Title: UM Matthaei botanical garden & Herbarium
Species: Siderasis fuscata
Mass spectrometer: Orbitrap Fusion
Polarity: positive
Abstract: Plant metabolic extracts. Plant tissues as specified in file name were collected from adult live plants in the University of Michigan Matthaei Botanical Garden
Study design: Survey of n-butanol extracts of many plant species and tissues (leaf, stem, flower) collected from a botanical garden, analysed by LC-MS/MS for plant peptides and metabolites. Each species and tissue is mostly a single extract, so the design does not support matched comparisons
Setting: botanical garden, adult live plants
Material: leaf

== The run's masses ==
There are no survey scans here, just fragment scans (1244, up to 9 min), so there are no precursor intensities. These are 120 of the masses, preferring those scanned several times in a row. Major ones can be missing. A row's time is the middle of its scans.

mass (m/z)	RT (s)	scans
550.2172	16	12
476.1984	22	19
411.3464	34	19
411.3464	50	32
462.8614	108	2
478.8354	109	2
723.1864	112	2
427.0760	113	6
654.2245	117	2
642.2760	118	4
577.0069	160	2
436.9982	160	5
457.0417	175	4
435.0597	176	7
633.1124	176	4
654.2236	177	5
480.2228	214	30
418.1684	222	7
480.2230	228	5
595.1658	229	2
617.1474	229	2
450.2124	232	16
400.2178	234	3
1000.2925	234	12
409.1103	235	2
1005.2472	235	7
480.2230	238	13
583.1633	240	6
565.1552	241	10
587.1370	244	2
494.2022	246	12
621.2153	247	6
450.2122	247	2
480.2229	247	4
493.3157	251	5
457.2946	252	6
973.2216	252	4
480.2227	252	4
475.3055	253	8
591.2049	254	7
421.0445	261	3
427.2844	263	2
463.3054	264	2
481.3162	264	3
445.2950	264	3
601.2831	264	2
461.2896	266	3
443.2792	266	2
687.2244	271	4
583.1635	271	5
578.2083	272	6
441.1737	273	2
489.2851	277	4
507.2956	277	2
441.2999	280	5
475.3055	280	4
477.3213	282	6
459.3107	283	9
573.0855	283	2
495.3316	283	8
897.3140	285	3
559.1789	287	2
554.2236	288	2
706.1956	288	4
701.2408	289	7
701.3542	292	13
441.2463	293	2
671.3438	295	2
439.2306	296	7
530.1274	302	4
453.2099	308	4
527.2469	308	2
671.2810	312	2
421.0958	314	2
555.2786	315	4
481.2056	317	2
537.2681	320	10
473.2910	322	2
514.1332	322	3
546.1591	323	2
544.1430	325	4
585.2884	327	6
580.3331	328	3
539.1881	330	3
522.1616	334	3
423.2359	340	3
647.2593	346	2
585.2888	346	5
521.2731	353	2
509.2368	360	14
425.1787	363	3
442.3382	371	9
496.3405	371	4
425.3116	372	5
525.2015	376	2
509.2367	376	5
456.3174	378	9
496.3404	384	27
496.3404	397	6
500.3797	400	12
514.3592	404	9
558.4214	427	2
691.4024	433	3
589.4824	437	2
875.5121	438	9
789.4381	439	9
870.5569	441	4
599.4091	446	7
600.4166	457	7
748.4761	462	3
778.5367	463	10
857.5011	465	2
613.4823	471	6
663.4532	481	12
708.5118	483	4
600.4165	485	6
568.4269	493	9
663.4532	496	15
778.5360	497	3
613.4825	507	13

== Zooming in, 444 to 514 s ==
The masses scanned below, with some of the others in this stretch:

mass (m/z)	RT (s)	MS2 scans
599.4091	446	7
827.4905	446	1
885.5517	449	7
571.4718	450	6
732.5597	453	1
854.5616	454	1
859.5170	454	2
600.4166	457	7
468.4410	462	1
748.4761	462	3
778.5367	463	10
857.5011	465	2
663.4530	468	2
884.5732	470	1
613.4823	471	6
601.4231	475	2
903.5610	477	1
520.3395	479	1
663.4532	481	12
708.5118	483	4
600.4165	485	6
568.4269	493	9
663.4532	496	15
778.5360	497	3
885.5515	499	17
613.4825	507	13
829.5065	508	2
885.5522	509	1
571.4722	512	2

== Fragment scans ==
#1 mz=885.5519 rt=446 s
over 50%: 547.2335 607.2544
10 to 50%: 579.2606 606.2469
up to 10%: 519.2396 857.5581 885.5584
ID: [M+H]+ of C55H72N4O6; a weak lead is Pheophytin-b, C=Cc1c(C)c2cc3nc(c4c5[nH]c(cc6nc(cc1[nH]2)C(C=O)=C6CC)c(C)c5C(=O)C4C(=O)OC)C(CCC(=O)OCC=C(C)CCCC(C)CCCC(C)CCCC(C)C)C3C or something close to it. (p = 0.67). Likely class: Tetrapyrroles and derivatives.
Annotated peaks: 547.2335: C33H31N4O4+ | 579.2606: C34H35N4O5+ | 606.2469: C35H34N4O6+• | 607.2544: C35H35N4O6+ | 857.5581: C54H73N4O5+ (CO lost) | 885.5584: C55H73N4O6+ (precursor)

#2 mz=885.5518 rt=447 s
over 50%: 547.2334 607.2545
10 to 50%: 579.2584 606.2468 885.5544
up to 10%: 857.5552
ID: [M+H]+ of C55H72N4O6; a weak lead is Pheophytin-b, C=Cc1c(C)c2cc3nc(c4c5[nH]c(cc6nc(cc1[nH]2)C(C=O)=C6CC)c(C)c5C(=O)C4C(=O)OC)C(CCC(=O)OCC=C(C)CCCC(C)CCCC(C)CCCC(C)C)C3C or something close to it. (p = 0.67). Likely class: Tetrapyrroles and derivatives.
Annotated peaks: 547.2334: C33H31N4O4+ | 579.2584: C34H35N4O5+ | 606.2468: C35H34N4O6+• | 607.2545: C35H35N4O6+ | 857.5552: C54H73N4O5+ (CO lost) | 885.5544: C55H73N4O6+ (precursor)

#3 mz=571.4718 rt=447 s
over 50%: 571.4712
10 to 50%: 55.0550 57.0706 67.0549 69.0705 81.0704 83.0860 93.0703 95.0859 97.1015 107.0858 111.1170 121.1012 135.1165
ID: Tentative composition C37H63O4+.
Annotated peaks: 55.0550: C4H7+ | 57.0706: C4H9+ | 67.0549: C5H7+ | 69.0705: C5H9+ | 81.0704: C6H9+ | 83.0860: C6H11+ | 93.0703: C7H9+ | 95.0859: C7H11+ | 97.1015: C7H13+ | 107.0858: C8H11+ | 111.1170: C8H15+ | 121.1012: C9H13+ | 135.1165: C10H15+ | 571.4712: C37H63O4+ (precursor)

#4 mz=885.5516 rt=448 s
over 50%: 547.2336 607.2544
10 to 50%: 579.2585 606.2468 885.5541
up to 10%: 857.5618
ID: [M+H]+ of C55H72N4O6; a weak lead is Pheophytin-b, C=Cc1c(C)c2cc3nc(c4c5[nH]c(cc6nc(cc1[nH]2)C(C=O)=C6CC)c(C)c5C(=O)C4C(=O)OC)C(CCC(=O)OCC=C(C)CCCC(C)CCCC(C)CCCC(C)C)C3C or something close to it. (p = 0.67). Likely class: Tetrapyrroles and derivatives.
Annotated peaks: 547.2336: C33H31N4O4+ | 579.2585: C34H35N4O5+ | 606.2468: C35H34N4O6+• | 607.2544: C35H35N4O6+ | 857.5618: C54H73N4O5+ (CO lost) | 885.5541: C55H73N4O6+ (precursor)

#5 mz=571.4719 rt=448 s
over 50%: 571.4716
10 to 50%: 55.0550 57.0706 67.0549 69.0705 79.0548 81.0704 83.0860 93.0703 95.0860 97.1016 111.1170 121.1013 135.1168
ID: Tentative composition C37H63O4+.
Annotated peaks: 55.0550: C4H7+ | 57.0706: C4H9+ | 67.0549: C5H7+ | 69.0705: C5H9+ | 79.0548: C6H7+ | 81.0704: C6H9+ | 83.0860: C6H11+ | 93.0703: C7H9+ | 95.0860: C7H11+ | 97.1016: C7H13+ | 111.1170: C8H15+ | 121.1013: C9H13+ | 135.1168: C10H15+ | 571.4716: C37H63O4+ (precursor)

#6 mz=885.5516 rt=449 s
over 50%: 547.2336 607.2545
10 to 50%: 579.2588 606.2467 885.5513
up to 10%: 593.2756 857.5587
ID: [M+H]+ of C55H72N4O6; a weak lead is Pheophytin-b, C=Cc1c(C)c2cc3nc(c4c5[nH]c(cc6nc(cc1[nH]2)C(C=O)=C6CC)c(C)c5C(=O)C4C(=O)OC)C(CCC(=O)OCC=C(C)CCCC(C)CCCC(C)CCCC(C)C)C3C or something close to it. (p = 0.67). Likely class: Tetrapyrroles and derivatives.
Annotated peaks: 547.2336: C33H31N4O4+ | 579.2588: C34H35N4O5+ | 606.2467: C35H34N4O6+• | 607.2545: C35H35N4O6+ | 857.5587: C54H73N4O5+ (CO lost) | 885.5513: C55H73N4O6+ (precursor)

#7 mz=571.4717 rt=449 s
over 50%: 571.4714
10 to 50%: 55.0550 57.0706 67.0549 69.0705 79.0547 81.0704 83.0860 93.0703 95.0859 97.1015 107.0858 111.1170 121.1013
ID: Tentative composition C37H63O4+.
Annotated peaks: 55.0550: C4H7+ | 57.0706: C4H9+ | 67.0549: C5H7+ | 69.0705: C5H9+ | 79.0547: C6H7+ | 81.0704: C6H9+ | 83.0860: C6H11+ | 93.0703: C7H9+ | 95.0859: C7H11+ | 97.1015: C7H13+ | 107.0858: C8H11+ | 111.1170: C8H15+ | 121.1013: C9H13+ | 571.4714: C37H63O4+ (precursor)

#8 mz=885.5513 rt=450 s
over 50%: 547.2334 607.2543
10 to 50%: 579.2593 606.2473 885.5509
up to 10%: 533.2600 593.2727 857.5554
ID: [M+H]+ of C55H72N4O6; a weak lead is Pheophytin-b, C=Cc1c(C)c2cc3nc(c4c5[nH]c(cc6nc(cc1[nH]2)C(C=O)=C6CC)c(C)c5C(=O)C4C(=O)OC)C(CCC(=O)OCC=C(C)CCCC(C)CCCC(C)CCCC(C)C)C3C or something close to it. (p = 0.67). Likely class: Tetrapyrroles and derivatives.
Annotated peaks: 547.2334: C33H31N4O4+ | 579.2593: C34H35N4O5+ | 606.2473: C35H34N4O6+• | 607.2543: C35H35N4O6+ | 857.5554: C54H73N4O5+ (CO lost) | 885.5509: C55H73N4O6+ (precursor)

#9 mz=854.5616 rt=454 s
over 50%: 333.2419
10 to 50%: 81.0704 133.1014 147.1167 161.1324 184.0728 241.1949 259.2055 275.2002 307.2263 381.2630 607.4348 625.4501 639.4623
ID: Small ions: 161.1324 C12H17+, 147.1167 C11H15+, 133.1014 C10H13+, 81.0704 C6H9+. Formula: undetermined. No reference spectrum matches.

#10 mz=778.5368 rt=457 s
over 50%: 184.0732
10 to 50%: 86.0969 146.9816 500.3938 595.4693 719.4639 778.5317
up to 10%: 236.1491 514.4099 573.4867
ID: Composition C42H78NNaO8P+; not identified further. (p = 0.97). Likely class: Glycerophospholipids.
Annotated peaks: 86.0969: C5H12N+ | 146.9816: C2H5NaO4P+ | 236.1491: C10H22NO5+ | 719.4639: C39H69NaO8P+ (C3H9N lost) | 778.5317: C42H78NNaO8P+ (precursor)

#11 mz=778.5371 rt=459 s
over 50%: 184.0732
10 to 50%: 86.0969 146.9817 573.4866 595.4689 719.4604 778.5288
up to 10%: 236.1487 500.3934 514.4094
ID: Composition C42H78NNaO8P+; not identified further. (p = 0.97). Likely class: Glycerophospholipids.
Annotated peaks: 86.0969: C5H12N+ | 146.9817: C2H5NaO4P+ | 236.1487: C10H22NO5+ | 719.4604: C39H69NaO8P+ (C3H9N lost) | 778.5288: C42H78NNaO8P+ (precursor)

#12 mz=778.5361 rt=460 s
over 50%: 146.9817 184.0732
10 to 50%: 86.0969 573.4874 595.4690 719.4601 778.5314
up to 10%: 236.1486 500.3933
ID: Composition C42H78NNaO8P+; not identified further. (p = 0.97). Likely class: Glycerophospholipids.
Annotated peaks: 86.0969: C5H12N+ | 146.9817: C2H5NaO4P+ | 719.4601: C39H69NaO8P+ (C3H9N lost) | 778.5314: C42H78NNaO8P+ (precursor)

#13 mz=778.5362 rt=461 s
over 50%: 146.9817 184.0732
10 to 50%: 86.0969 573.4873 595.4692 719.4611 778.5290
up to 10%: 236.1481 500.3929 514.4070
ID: Composition C42H78NNaO8P+; not identified further. (p = 0.97). Likely class: Glycerophospholipids.
Annotated peaks: 86.0969: C5H12N+ | 146.9817: C2H5NaO4P+ | 719.4611: C39H69NaO8P+ (C3H9N lost) | 778.5290: C42H78NNaO8P+ (precursor)

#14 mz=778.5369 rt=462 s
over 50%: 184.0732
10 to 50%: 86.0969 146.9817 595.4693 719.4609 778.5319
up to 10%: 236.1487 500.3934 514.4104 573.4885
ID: Composition C42H78NNaO8P+; not identified further. (p = 0.97). Likely class: Glycerophospholipids.
Annotated peaks: 86.0969: C5H12N+ | 146.9817: C2H5NaO4P+ | 236.1487: C10H22NO5+ | 719.4609: C39H69NaO8P+ (C3H9N lost) | 778.5319: C42H78NNaO8P+ (precursor)

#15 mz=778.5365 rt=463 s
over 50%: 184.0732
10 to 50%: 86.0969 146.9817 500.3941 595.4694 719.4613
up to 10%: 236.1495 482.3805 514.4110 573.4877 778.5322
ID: Composition C42H78NNaO8P+; not identified further. (p = 0.97). Likely class: Glycerophospholipids.
Annotated peaks: 86.0969: C5H12N+ | 146.9817: C2H5NaO4P+ | 236.1495: C10H22NO5+ | 719.4613: C39H69NaO8P+ (C3H9N lost) | 778.5322: C42H78NNaO8P+ (precursor)

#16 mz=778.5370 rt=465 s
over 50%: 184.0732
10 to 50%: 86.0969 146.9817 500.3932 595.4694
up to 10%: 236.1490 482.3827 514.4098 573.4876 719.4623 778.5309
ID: Composition C42H78NNaO8P+; not identified further. (p = 0.97). Likely class: Glycerophospholipids.
Annotated peaks: 86.0969: C5H12N+ | 146.9817: C2H5NaO4P+ | 236.1490: C10H22NO5+ | 719.4623: C39H69NaO8P+ (C3H9N lost) | 778.5309: C42H78NNaO8P+ (precursor)

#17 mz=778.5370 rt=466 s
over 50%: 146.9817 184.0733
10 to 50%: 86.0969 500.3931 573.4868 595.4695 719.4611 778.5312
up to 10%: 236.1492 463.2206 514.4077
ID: Composition C42H78NNaO8P+; not identified further. (p = 0.97). Likely class: Glycerophospholipids.
Annotated peaks: 86.0969: C5H12N+ | 146.9817: C2H5NaO4P+ | 236.1492: C10H22NO5+ | 719.4611: C39H69NaO8P+ (C3H9N lost) | 778.5312: C42H78NNaO8P+ (precursor)

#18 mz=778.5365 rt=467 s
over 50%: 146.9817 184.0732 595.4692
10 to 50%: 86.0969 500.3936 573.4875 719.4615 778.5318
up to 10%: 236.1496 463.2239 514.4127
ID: Composition C42H78NNaO8P+; not identified further. (p = 0.97). Likely class: Glycerophospholipids.
Annotated peaks: 86.0969: C5H12N+ | 146.9817: C2H5NaO4P+ | 236.1496: C10H22NO5+ | 719.4615: C39H69NaO8P+ (C3H9N lost) | 778.5318: C42H78NNaO8P+ (precursor)

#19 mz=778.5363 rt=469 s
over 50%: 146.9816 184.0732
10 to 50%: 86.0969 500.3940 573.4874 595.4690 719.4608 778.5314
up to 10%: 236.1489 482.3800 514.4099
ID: Composition C42H78NNaO8P+; not identified further. (p = 0.97). Likely class: Glycerophospholipids.
Annotated peaks: 86.0969: C5H12N+ | 146.9816: C2H5NaO4P+ | 236.1489: C10H22NO5+ | 482.3800: C26H53NNaO5+ | 719.4608: C39H69NaO8P+ (C3H9N lost) | 778.5314: C42H78NNaO8P+ (precursor)

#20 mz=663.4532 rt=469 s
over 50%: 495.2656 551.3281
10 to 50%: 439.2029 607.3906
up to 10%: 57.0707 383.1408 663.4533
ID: Tris(2,4-di-tert-butylphenyl)phosphate, C42H63O4P, [M+H]+, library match (level 2). SMILES CC(C)(C)c1ccc(OP(=O)(Oc2ccc(C(C)(C)C)cc2C(C)(C)C)Oc2ccc(C(C)(C)C)cc2C(C)(C)C)c(C(C)(C)C)c1. Compound class: Organic phosphoric acids and derivatives.
Annotated peaks: 383.1408: C22H24O4P+ | 439.2029: C26H32O4P+ | 495.2656: C30H40O4P+ | 551.3281: C34H48O4P+ | 607.3906: C38H56O4P+ (C4H8 lost) | 663.4533: C42H64O4P+ (precursor)

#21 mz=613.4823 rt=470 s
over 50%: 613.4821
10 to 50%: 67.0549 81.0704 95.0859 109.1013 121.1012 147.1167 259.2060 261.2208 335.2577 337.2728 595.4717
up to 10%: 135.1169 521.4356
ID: Ion C39H65O5+, likely [M+H]+ of C39H64O5; structure open. (p = 0.98). Likely class: Glycerolipids.
Annotated peaks: 67.0549: C5H7+ | 81.0704: C6H9+ | 95.0859: C7H11+ | 109.1013: C8H13+ | 121.1012: C9H13+ | 135.1169: C10H15+ | 147.1167: C11H15+ | 259.2060: C18H27O+ | 261.2208: C18H29O+ | 335.2577: C21H35O3+ | 337.2728: C21H37O3+ | 521.4356: C36H57O2+ (C3H8O3 lost) | 595.4717: C39H63O4+ (H2O lost) | 613.4821: C39H65O5+ (precursor)

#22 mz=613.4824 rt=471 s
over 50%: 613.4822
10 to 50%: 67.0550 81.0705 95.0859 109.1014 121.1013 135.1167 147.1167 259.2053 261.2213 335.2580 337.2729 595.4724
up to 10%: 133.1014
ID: Ion C39H65O5+, likely [M+H]+ of C39H64O5; structure open. (p = 0.98). Likely class: Glycerolipids.
Annotated peaks: 67.0550: C5H7+ | 81.0705: C6H9+ | 95.0859: C7H11+ | 109.1014: C8H13+ | 121.1013: C9H13+ | 133.1014: C10H13+ | 135.1167: C10H15+ | 147.1167: C11H15+ | 259.2053: C18H27O+ | 261.2213: C18H29O+ | 335.2580: C21H35O3+ | 337.2729: C21H37O3+ | 595.4724: C39H63O4+ (H2O lost) | 613.4822: C39H65O5+ (precursor)

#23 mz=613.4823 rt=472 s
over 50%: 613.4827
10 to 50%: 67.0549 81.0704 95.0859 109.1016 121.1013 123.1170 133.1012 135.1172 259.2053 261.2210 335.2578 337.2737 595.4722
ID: Ion C39H65O5+, likely [M+H]+ of C39H64O5; structure open. (p = 0.98). Likely class: Glycerolipids.
Annotated peaks: 67.0549: C5H7+ | 81.0704: C6H9+ | 95.0859: C7H11+ | 109.1016: C8H13+ | 121.1013: C9H13+ | 123.1170: C9H15+ | 133.1012: C10H13+ | 135.1172: C10H15+ | 259.2053: C18H27O+ | 261.2210: C18H29O+ | 335.2578: C21H35O3+ | 337.2737: C21H37O3+ | 595.4722: C39H63O4+ (H2O lost) | 613.4827: C39H65O5+ (precursor)

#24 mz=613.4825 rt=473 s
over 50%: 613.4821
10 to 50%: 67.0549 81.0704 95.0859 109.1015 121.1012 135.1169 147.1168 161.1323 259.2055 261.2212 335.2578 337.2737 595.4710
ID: Ion C39H65O5+, likely [M+H]+ of C39H64O5; structure open. (p = 0.98). Likely class: Glycerolipids.
Annotated peaks: 67.0549: C5H7+ | 81.0704: C6H9+ | 95.0859: C7H11+ | 109.1015: C8H13+ | 121.1012: C9H13+ | 135.1169: C10H15+ | 147.1168: C11H15+ | 161.1323: C12H17+ | 259.2055: C18H27O+ | 261.2212: C18H29O+ | 335.2578: C21H35O3+ | 337.2737: C21H37O3+ | 595.4710: C39H63O4+ (H2O lost) | 613.4821: C39H65O5+ (precursor)

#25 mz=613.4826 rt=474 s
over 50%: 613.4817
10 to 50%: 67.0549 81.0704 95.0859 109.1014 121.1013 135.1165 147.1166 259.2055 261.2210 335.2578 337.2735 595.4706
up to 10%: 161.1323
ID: Ion C39H65O5+, likely [M+H]+ of C39H64O5; structure open. (p = 0.98). Likely class: Glycerolipids.
Annotated peaks: 67.0549: C5H7+ | 81.0704: C6H9+ | 95.0859: C7H11+ | 109.1014: C8H13+ | 121.1013: C9H13+ | 135.1165: C10H15+ | 147.1166: C11H15+ | 161.1323: C12H17+ | 259.2055: C18H27O+ | 261.2210: C18H29O+ | 335.2578: C21H35O3+ | 337.2735: C21H37O3+ | 595.4706: C39H63O4+ (H2O lost) | 613.4817: C39H65O5+ (precursor)

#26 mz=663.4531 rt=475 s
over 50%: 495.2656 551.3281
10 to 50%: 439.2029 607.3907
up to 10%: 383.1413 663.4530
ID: C42H63O4P, seen as [M+H]+. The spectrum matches Tris(2,4-di-tert-butylphenyl)phosphate, CC(C)(C)c1ccc(OP(=O)(Oc2ccc(C(C)(C)C)cc2C(C)(C)C)Oc2ccc(C(C)(C)C)cc2C(C)(C)C)c(C(C)(C)C)c1 (MSI level 2). (Organic phosphoric acids and derivatives).
Annotated peaks: 383.1413: C22H24O4P+ | 439.2029: C26H32O4P+ | 495.2656: C30H40O4P+ | 551.3281: C34H48O4P+ | 607.3907: C38H56O4P+ (C4H8 lost) | 663.4530: C42H64O4P+ (precursor)

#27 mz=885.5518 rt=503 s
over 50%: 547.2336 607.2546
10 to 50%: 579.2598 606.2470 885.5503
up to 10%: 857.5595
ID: [M+H]+ of C55H72N4O6; a weak lead is Pheophytin-b, C=Cc1c(C)c2cc3nc(c4c5[nH]c(cc6nc(cc1[nH]2)C(C=O)=C6CC)c(C)c5C(=O)C4C(=O)OC)C(CCC(=O)OCC=C(C)CCCC(C)CCCC(C)CCCC(C)C)C3C or something close to it. (p = 0.67). Likely class: Tetrapyrroles and derivatives.
Annotated peaks: 547.2336: C33H31N4O4+ | 579.2598: C34H35N4O5+ | 606.2470: C35H34N4O6+• | 607.2546: C35H35N4O6+ | 857.5595: C54H73N4O5+ (CO lost) | 885.5503: C55H73N4O6+ (precursor)

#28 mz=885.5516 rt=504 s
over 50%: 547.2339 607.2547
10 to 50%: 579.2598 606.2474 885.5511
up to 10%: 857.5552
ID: [M+H]+ of C55H72N4O6; a weak lead is Pheophytin-b, C=Cc1c(C)c2cc3nc(c4c5[nH]c(cc6nc(cc1[nH]2)C(C=O)=C6CC)c(C)c5C(=O)C4C(=O)OC)C(CCC(=O)OCC=C(C)CCCC(C)CCCC(C)CCCC(C)C)C3C or something close to it. (p = 0.67). Likely class: Tetrapyrroles and derivatives.
Annotated peaks: 547.2339: C33H31N4O4+ | 579.2598: C34H35N4O5+ | 606.2474: C35H34N4O6+• | 607.2547: C35H35N4O6+ | 857.5552: C54H73N4O5+ (CO lost) | 885.5511: C55H73N4O6+ (precursor)

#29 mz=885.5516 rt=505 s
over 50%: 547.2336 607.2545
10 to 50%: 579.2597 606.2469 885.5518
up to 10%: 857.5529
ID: [M+H]+ of C55H72N4O6; a weak lead is Pheophytin-b, C=Cc1c(C)c2cc3nc(c4c5[nH]c(cc6nc(cc1[nH]2)C(C=O)=C6CC)c(C)c5C(=O)C4C(=O)OC)C(CCC(=O)OCC=C(C)CCCC(C)CCCC(C)CCCC(C)C)C3C or something close to it. (p = 0.67). Likely class: Tetrapyrroles and derivatives.
Annotated peaks: 547.2336: C33H31N4O4+ | 579.2597: C34H35N4O5+ | 606.2469: C35H34N4O6+• | 607.2545: C35H35N4O6+ | 885.5518: C55H73N4O6+ (precursor)

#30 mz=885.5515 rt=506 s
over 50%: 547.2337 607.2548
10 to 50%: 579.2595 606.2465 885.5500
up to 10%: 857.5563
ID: [M+H]+ of C55H72N4O6; a weak lead is Pheophytin-b, C=Cc1c(C)c2cc3nc(c4c5[nH]c(cc6nc(cc1[nH]2)C(C=O)=C6CC)c(C)c5C(=O)C4C(=O)OC)C(CCC(=O)OCC=C(C)CCCC(C)CCCC(C)CCCC(C)C)C3C or something close to it. (p = 0.67). Likely class: Tetrapyrroles and derivatives.
Annotated peaks: 547.2337: C33H31N4O4+ | 579.2595: C34H35N4O5+ | 606.2465: C35H34N4O6+• | 607.2548: C35H35N4O6+ | 857.5563: C54H73N4O5+ (CO lost) | 885.5500: C55H73N4O6+ (precursor)

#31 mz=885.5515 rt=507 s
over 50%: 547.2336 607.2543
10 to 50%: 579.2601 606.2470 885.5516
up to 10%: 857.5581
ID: [M+H]+ of C55H72N4O6; a weak lead is Pheophytin-b, C=Cc1c(C)c2cc3nc(c4c5[nH]c(cc6nc(cc1[nH]2)C(C=O)=C6CC)c(C)c5C(=O)C4C(=O)OC)C(CCC(=O)OCC=C(C)CCCC(C)CCCC(C)CCCC(C)C)C3C or something close to it. (p = 0.67). Likely class: Tetrapyrroles and derivatives.
Annotated peaks: 547.2336: C33H31N4O4+ | 579.2601: C34H35N4O5+ | 606.2470: C35H34N4O6+• | 607.2543: C35H35N4O6+ | 857.5581: C54H73N4O5+ (CO lost) | 885.5516: C55H73N4O6+ (precursor)

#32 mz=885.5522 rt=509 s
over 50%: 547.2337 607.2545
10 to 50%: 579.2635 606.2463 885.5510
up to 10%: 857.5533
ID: [M+H]+ of C55H72N4O6; a weak lead is Pheophytin-b, C=Cc1c(C)c2cc3nc(c4c5[nH]c(cc6nc(cc1[nH]2)C(C=O)=C6CC)c(C)c5C(=O)C4C(=O)OC)C(CCC(=O)OCC=C(C)CCCC(C)CCCC(C)CCCC(C)C)C3C or something close to it. (p = 0.67). Likely class: Tetrapyrroles and derivatives.
Annotated peaks: 547.2337: C33H31N4O4+ | 579.2635: C34H35N4O5+ | 606.2463: C35H34N4O6+• | 607.2545: C35H35N4O6+ | 885.5510: C55H73N4O6+ (precursor)

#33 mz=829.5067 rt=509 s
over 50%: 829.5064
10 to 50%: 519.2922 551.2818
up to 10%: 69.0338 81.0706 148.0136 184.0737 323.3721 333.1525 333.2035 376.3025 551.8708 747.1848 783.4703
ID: Tentative composition C42H73N2O14+. This ion alone may not settle the call. (p = 0.56).
Annotated peaks: 69.0338: C4H5O+ | 81.0706: C6H9+ | 333.1525: C25H19N+• | 333.2035: C15H29N2O6+ | 519.2922: C24H43N2O10+ | 551.2818: C24H43N2O12+ | 829.5064: C42H73N2O14+ (precursor)

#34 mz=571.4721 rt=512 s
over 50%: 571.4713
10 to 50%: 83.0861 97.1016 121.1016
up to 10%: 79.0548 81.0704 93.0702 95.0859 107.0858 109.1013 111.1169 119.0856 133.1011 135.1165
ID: Tentative composition C37H63O4+.
Annotated peaks: 79.0548: C6H7+ | 81.0704: C6H9+ | 83.0861: C6H11+ | 93.0702: C7H9+ | 95.0859: C7H11+ | 97.1016: C7H13+ | 107.0858: C8H11+ | 109.1013: C8H13+ | 111.1169: C8H15+ | 119.0856: C9H11+ | 121.1016: C9H13+ | 133.1011: C10H13+ | 135.1165: C10H15+ | 571.4713: C37H63O4+ (precursor)

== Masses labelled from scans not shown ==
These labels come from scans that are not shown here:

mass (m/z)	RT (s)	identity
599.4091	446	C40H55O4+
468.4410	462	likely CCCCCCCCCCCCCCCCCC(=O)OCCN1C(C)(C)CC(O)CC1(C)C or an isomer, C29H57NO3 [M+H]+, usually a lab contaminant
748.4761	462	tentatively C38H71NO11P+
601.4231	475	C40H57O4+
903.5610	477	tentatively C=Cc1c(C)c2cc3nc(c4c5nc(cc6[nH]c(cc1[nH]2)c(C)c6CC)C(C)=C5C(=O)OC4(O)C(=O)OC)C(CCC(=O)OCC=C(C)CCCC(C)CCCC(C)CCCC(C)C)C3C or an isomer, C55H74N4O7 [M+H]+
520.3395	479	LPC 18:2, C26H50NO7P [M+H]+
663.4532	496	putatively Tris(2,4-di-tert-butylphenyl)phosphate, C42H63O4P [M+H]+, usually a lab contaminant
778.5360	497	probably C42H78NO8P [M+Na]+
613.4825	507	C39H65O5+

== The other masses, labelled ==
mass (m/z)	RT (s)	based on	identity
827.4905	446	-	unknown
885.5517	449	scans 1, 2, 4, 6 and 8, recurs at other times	tentatively Pheophytin-b or an isomer, C55H72N4O6 [M+H]+ (perhaps background, or a peak's tail)
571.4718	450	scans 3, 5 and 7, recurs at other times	tentatively C37H63O4+ (perhaps background, or a peak's tail)
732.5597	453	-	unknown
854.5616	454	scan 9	unknown
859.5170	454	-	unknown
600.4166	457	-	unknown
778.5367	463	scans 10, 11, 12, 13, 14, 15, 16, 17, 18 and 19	C42H78NNaO8P+
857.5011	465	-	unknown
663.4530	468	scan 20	putatively Tris(2,4-di-tert-butylphenyl)phosphate, C42H63O4P [M+H]+, usually a lab contaminant
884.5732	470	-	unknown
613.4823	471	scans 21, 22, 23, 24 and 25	probably C39H64O5 [M+H]+
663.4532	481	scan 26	putatively Tris(2,4-di-tert-butylphenyl)phosphate, C42H63O4P [M+H]+, usually a lab contaminant
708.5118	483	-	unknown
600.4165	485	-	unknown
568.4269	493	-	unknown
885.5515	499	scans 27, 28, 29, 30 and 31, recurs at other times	tentatively Pheophytin-b or an isomer, C55H72N4O6 [M+H]+ (perhaps background, or a peak's tail)
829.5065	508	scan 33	tentatively C42H73N2O14+
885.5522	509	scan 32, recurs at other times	tentatively Pheophytin-b or an isomer, C55H72N4O6 [M+H]+ (perhaps background, or a peak's tail)
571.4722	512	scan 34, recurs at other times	tentatively C37H63O4+ (perhaps background, or a peak's tail)